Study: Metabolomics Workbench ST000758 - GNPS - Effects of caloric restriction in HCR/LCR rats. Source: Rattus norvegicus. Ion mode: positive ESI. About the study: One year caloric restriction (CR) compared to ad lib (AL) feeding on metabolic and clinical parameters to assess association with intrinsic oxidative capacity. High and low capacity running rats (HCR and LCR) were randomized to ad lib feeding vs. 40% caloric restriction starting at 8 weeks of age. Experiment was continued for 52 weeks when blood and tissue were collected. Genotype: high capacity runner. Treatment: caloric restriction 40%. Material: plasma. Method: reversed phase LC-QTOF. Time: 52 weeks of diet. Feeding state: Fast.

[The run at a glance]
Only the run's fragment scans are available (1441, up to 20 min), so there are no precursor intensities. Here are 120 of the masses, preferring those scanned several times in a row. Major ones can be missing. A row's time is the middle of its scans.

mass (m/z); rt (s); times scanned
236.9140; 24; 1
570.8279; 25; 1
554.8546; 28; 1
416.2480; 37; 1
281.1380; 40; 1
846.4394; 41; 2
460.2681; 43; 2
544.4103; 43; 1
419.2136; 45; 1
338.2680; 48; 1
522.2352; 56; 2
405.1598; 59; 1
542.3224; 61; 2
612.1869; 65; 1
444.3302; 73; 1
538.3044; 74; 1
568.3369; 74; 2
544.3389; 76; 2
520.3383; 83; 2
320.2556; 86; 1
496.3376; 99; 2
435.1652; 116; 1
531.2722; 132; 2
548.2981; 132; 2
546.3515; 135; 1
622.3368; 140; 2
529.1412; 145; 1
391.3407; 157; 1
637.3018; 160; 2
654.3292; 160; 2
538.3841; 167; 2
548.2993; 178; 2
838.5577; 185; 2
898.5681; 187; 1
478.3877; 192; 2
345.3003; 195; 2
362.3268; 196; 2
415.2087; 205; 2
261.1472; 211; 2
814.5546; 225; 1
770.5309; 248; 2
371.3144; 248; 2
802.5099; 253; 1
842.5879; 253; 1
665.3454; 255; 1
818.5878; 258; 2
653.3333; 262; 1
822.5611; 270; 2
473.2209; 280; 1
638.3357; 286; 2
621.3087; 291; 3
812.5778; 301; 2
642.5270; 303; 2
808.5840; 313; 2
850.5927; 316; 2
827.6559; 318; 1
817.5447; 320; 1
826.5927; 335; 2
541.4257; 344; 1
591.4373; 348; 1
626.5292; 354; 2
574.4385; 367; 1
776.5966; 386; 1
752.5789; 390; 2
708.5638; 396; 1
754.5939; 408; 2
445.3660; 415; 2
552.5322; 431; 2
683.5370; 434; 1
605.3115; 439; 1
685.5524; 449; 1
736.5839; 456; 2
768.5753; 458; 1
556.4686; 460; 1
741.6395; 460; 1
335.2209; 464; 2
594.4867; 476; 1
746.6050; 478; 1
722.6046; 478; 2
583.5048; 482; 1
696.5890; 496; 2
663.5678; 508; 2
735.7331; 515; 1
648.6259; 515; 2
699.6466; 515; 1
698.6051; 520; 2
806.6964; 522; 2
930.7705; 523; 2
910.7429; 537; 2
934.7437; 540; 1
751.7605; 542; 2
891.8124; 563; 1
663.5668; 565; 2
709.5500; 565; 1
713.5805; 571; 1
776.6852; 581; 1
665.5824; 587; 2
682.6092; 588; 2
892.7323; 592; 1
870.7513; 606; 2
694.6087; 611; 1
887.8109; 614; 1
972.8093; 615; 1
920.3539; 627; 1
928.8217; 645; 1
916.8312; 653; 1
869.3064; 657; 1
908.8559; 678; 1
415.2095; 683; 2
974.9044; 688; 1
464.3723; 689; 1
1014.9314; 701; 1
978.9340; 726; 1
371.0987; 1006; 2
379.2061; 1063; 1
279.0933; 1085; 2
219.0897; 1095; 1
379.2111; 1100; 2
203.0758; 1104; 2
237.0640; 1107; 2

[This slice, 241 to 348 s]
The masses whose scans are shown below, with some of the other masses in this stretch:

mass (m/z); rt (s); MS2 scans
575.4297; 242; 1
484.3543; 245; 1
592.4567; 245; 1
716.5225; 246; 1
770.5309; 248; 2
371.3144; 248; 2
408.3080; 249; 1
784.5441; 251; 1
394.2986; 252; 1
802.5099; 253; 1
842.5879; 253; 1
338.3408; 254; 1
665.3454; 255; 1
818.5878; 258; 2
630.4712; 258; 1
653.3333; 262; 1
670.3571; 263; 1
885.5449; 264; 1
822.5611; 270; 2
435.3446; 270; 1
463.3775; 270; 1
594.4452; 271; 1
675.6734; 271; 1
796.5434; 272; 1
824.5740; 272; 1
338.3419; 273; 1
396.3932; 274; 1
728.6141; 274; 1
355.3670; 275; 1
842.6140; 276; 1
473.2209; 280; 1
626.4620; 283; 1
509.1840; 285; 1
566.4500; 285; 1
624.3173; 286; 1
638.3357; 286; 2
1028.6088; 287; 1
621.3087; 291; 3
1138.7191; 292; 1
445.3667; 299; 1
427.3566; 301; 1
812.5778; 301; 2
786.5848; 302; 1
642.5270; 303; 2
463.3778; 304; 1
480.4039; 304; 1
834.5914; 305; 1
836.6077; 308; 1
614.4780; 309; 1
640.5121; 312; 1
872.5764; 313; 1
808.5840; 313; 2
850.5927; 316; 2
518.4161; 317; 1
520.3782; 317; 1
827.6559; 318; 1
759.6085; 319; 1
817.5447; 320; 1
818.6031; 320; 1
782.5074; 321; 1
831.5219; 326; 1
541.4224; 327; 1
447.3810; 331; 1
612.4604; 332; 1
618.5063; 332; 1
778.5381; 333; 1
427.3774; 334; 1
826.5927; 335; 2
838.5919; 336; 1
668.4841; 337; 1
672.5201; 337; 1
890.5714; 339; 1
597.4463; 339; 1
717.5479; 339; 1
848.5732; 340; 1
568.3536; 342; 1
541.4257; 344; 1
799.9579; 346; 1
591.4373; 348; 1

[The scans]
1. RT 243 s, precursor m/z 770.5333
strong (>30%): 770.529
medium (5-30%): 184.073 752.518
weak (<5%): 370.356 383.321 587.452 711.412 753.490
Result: Assigned product ions: 752.518 C42H75NO8P+, 184.073 C5H15NO4P+. Tentatively the lipid PC 34:4;O (C42H76NO9P, [M+H]+). (p = 0.68)

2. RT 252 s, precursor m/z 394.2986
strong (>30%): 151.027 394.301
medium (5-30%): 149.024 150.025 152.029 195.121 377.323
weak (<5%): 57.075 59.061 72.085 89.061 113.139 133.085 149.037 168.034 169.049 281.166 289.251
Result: Small ions: 89.061 C4H9O2+, 59.061 C2H7N2+. No formula scored well. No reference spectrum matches.

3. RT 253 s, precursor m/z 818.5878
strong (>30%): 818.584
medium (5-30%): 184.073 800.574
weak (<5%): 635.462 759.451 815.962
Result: Ion formula probably C44H85NO10P+. A better scan would help confirm this.

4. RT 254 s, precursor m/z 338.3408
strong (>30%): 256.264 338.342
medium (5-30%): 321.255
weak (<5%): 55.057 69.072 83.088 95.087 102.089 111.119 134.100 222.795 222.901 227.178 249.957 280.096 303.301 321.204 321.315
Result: Ion formula probably C22H44NO+. The call may need more than this one scan. (p = 0.57)

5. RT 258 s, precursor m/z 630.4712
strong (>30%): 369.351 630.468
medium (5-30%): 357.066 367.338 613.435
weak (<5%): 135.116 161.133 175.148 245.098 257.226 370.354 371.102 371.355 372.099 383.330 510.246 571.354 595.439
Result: Ranked ion formulas (unconfirmed): C38H64NO6+ 0.86. The first would be C38H63NO6 as [M+H]+. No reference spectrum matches.

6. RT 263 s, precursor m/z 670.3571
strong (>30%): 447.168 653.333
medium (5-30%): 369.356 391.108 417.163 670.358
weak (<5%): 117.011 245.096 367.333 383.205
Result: Mass differences fit NH3 to 653.333. Ranked ion formulas (unconfirmed): C34H56NO10S+ 0.09. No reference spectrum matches.

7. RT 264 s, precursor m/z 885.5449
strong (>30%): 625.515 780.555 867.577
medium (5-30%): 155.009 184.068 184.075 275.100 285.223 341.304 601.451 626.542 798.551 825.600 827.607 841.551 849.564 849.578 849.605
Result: Probably PI 38:5, C47H81O13P, as [M+H]+. (p = 0.76)

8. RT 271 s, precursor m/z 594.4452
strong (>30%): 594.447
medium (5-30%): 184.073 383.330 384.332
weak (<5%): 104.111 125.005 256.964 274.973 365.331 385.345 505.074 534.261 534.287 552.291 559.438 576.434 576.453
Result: Tentatively the lipid PC O-23:0 (C31H64NO7P, [M+H]+). (p = 0.67)

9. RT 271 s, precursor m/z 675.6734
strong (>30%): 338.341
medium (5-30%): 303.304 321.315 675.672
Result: The ion is C44H87N2O2+. (p = 0.98) Class: Fatty Acyls.

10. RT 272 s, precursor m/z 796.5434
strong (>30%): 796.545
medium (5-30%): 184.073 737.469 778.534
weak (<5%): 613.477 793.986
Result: Mass differences fit H2O to 778.534. Peaks explained: 778.534 C44H77NO8P+, 184.073 C5H15NO4P+. Ion formula probably C44H79NO9P+. (p = 0.58)

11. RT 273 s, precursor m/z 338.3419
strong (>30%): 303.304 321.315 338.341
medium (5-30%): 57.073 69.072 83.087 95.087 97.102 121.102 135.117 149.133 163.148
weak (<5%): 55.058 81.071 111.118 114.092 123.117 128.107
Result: Fragments: 321.315 C22H41O+, 303.304 C22H39+, 135.117 C10H15+. The ion is C22H44NO+. (p = 1.00) Class: Fatty Acyls.

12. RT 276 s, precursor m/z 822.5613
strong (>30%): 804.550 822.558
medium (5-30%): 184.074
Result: Probably PC 38:6;O, C46H80NO9P, as [M+H]+. (p = 0.83)

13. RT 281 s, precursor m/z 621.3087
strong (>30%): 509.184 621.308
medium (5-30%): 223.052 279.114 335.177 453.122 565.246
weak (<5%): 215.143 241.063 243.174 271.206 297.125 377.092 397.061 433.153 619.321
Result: Peaks explained: 565.246 C29H43O7P2+, 509.184 C25H35O7P2+, 453.122 C21H27O7P2+, 433.153 C19H31O7P2+, 271.206 C19H27O+, 223.052 C11H12O3P+. C33H51O7P2+; most likely C33H50O7P2 as [M+H]+. No structure assigned. (p = 0.94) Class: Benzene and substituted derivatives.

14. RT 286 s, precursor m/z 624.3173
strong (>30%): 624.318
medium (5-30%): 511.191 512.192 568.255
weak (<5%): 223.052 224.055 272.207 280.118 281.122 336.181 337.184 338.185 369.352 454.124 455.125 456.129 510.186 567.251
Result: Mass differences fit C4H8 to 568.255. Ranked ion formulas (unconfirmed): C32H50NO9S+ 0.15. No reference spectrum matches.

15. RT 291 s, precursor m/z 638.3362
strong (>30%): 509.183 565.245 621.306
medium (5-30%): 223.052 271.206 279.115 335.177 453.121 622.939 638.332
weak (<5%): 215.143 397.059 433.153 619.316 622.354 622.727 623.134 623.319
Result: Elutes with scan 13, and the two masses fit one molecule, C33H50O7P2, as [M+H]+ there and [M+NH4]+ here. That would make the ion C33H54NO7P2+.
Chance of each structure for C33H50O7P2 [M+NH4]+:
  0.39 CC(C)(C)c1ccc(OP2OCC3(CO2)COP(=O)(Oc2ccc(C(C)(C)C)cc2C(C)(C)C)OC3)c(C(C)(C)C)c1
  0.61 other

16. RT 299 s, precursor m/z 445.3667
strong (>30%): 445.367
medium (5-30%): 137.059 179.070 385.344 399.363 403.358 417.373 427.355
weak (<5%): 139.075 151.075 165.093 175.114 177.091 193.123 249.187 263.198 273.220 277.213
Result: The ion is C29H49O3+. (p = 0.97) Class: Prenol lipids.

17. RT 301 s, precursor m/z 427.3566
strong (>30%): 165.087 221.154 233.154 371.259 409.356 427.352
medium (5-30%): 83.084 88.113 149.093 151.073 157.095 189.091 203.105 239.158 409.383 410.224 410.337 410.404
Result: Small ions: 88.113 C5H14N+, 83.084 C6H11+. No formula scored well. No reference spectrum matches.

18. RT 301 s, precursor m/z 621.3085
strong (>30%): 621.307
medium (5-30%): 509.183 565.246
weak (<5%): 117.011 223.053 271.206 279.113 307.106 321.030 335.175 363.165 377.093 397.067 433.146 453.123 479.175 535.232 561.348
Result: Mass differences fit C4H8 to 565.246. Ion formula probably C33H51O7P2+. (p = 0.62).
Chance of each structure for C33H50O7P2 [M+H]+:
  0.39 CC(C)(C)c1ccc(OP2OCC3(CO2)COP(=O)(Oc2ccc(C(C)(C)C)cc2C(C)(C)C)OC3)c(C(C)(C)C)c1
  0.61 other

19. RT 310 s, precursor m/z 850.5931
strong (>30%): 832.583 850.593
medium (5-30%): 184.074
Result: Mass differences fit H2O to 832.583. Assigned ions: 832.583 C48H83NO8P+, 184.074 C5H15NO4P+. Tentatively the lipid PC 40:6;O (C48H84NO9P, [M+H]+). (p = 0.53)

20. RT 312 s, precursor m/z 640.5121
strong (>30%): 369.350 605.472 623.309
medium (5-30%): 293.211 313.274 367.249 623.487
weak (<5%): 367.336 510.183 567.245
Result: Mass differences fit NH3 to 623.487. The ion is C37H70NO7+.

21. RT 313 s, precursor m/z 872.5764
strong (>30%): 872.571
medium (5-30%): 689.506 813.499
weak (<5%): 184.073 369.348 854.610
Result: Comes out with scan 19, and together they fit one molecule, C48H84NO9P, as [M+H]+ there and [M+Na]+ here. Probably PC 40:6;O, C48H84NO9P, as [M+Na]+. (p = 0.83)

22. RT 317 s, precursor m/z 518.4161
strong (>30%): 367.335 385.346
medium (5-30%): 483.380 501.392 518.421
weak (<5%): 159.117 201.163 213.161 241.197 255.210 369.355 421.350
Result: C32H56NO4+; most likely C32H52O4 as [M+NH4]+. No structure assigned. (p = 0.99) Class: Steroids and steroid derivatives.

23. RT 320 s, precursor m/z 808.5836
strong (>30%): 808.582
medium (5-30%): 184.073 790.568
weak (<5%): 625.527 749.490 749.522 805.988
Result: PC 38:5, C46H82NO8P, [M+H]+; phosphatidylcholine by its class-specific fragments.

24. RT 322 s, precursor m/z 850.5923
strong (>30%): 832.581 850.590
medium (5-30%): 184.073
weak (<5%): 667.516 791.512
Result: Appears at about the same time as scan 21, and the two masses fit one molecule, C48H84NO9P, as [M+Na]+ there and [M+H]+ here. Assigned ions: 832.581 C48H83NO8P+, 184.073 C5H15NO4P+. Tentatively the lipid PC 40:6;O (C48H84NO9P, [M+H]+). (p = 0.53)

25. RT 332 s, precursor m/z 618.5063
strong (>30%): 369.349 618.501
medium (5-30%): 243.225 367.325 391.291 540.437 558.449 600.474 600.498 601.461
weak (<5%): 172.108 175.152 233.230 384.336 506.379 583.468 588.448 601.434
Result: Peaks explained: 600.498 C38H66NO4+, 558.449 C35H60NO4+, 540.437 C35H58NO3+, 369.349 C27H45+. Ion formula probably C38H68NO5+. (p = 0.80)

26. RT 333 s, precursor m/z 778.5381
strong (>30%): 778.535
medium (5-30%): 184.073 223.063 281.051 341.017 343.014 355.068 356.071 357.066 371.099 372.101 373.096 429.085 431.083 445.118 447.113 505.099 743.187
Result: Lipid: PC 36:6 (C44H76NO8P, [M+H]+). Sum composition; the individual chains are not resolved.

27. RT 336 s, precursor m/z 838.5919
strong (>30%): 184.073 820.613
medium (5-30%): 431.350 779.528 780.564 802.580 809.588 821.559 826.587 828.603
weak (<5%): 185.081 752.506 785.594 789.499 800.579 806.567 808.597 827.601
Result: Ion formula probably C47H85NO9P+.

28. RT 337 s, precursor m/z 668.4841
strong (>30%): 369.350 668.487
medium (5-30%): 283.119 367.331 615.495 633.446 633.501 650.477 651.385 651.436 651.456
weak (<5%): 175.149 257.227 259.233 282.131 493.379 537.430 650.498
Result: Mass differences fit H2O to 650.477. Ranked ion formulas (unconfirmed): C39H67NNaO6+ 0.12. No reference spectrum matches.

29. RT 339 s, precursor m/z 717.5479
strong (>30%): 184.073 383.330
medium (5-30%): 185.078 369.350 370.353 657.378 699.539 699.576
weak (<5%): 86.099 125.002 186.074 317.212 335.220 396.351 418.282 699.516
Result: Ranked ion formulas (unconfirmed): C39H78N2O7P+ 0.17. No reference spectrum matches.

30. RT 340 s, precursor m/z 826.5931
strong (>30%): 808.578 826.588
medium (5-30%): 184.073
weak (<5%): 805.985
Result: Ion formula probably C46H85NO9P+. This ion alone may not settle the call.

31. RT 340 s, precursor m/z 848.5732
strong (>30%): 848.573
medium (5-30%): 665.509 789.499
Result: Probably PC 38:4;O, C46H84NO9P, as [M+Na]+. (p = 0.88)

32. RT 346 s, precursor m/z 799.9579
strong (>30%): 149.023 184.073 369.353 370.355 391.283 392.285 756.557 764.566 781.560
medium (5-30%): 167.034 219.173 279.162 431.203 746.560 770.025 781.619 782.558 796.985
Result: No formula scored well. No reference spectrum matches.

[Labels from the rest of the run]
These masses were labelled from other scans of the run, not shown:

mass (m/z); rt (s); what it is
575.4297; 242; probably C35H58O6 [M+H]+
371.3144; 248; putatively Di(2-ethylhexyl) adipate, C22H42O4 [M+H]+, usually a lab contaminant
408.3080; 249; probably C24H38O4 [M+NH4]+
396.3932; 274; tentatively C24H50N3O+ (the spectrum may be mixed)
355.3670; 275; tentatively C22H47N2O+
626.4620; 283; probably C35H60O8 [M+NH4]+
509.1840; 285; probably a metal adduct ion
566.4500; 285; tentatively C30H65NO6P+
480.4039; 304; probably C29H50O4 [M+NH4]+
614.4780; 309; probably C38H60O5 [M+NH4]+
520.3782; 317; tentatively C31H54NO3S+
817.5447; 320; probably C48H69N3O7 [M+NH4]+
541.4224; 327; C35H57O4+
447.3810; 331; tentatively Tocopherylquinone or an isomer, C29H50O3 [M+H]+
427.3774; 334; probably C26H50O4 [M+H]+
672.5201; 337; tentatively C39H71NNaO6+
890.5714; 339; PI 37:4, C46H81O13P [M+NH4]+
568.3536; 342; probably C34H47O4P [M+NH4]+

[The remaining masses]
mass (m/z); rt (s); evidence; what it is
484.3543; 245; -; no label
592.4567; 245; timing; probably [M+NH4]+ of the molecule that gives 575.4297 (C35H58O6)
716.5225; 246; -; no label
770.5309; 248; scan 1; tentatively PC 34:4;O, C42H76NO9P [M+H]+
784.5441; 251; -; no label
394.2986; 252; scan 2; no label
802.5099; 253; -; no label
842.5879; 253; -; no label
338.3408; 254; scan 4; tentatively C22H44NO+
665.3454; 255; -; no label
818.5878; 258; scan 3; tentatively C44H85NO10P+
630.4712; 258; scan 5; no label
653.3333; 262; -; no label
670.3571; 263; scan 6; no label
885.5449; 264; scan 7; likely PI 38:5, C47H81O13P [M+H]+
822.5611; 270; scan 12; likely PC 38:6;O, C46H80NO9P [M+H]+
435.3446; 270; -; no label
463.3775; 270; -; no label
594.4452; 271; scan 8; tentatively PC O-23:0, C31H64NO7P [M+H]+
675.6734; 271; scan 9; C44H87N2O2+
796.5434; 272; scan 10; tentatively C44H79NO9P+
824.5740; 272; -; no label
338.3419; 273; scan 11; C22H44NO+
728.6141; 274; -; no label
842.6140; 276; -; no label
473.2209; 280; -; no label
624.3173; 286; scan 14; no label
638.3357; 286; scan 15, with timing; probably [M+NH4]+ of the molecule that gives 621.3087 (C33H50O7P2)
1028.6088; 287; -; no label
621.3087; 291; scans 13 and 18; probably C33H50O7P2 [M+H]+
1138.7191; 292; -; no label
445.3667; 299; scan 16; C29H49O3+
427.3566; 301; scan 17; no label
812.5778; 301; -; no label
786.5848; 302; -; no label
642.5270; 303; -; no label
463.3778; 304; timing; probably [M+H]+ of the molecule that gives 480.4039 (C29H50O4)
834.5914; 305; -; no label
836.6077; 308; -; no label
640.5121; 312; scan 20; probably C37H70NO7+
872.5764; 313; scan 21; likely PC 40:6;O, C48H84NO9P [M+Na]+
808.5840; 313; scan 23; PC 38:5, C46H82NO8P [M+H]+
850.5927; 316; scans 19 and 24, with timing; probably [M+H]+ of the molecule that gives 872.5764 (likely PC 40:6;O)
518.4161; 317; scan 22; probably C32H52O4 [M+NH4]+
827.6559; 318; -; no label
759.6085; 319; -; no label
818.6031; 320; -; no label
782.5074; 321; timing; probably [M+H-H2O]+ of the molecule that gives 817.5447 (C48H69N3O7)
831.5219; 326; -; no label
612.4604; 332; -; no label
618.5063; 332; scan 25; tentatively C38H68NO5+
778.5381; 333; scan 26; PC 36:6, C44H76NO8P [M+H]+
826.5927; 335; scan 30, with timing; probably [M+H]+ of the molecule that gives 848.5732 (likely PC 38:4;O)
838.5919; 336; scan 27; tentatively C47H85NO9P+
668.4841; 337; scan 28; no label
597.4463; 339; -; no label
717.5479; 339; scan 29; no label
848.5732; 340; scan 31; likely PC 38:4;O, C46H84NO9P [M+Na]+
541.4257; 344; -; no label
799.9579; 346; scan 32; no label
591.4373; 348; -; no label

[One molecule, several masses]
- At 242 s, 2 masses probably come from one molecule, C35H58O6: 575.4297 [M+H]+ and 592.4567 [M+NH4]+.
- At 291 s, 2 masses probably come from one molecule, C33H50O7P2: 621.3087 [M+H]+ and 638.3357 [M+NH4]+.
- At 304 s, 2 masses probably come from one molecule, C29H50O4: 480.4039 [M+NH4]+ and 463.3778 [M+H]+.
- At 313 s, 2 masses probably come from one molecule, likely PC 40:6;O (C48H84NO9P): 872.5764 [M+Na]+ and 850.5927 [M+H]+.
- At 320 s, 2 masses probably come from one molecule, C48H69N3O7: 817.5447 [M+NH4]+ and 782.5074 [M+H-H2O]+.
- At 340 s, 2 masses probably come from one molecule, likely PC 38:4;O (C46H84NO9P): 848.5732 [M+Na]+ and 826.5927 [M+H]+.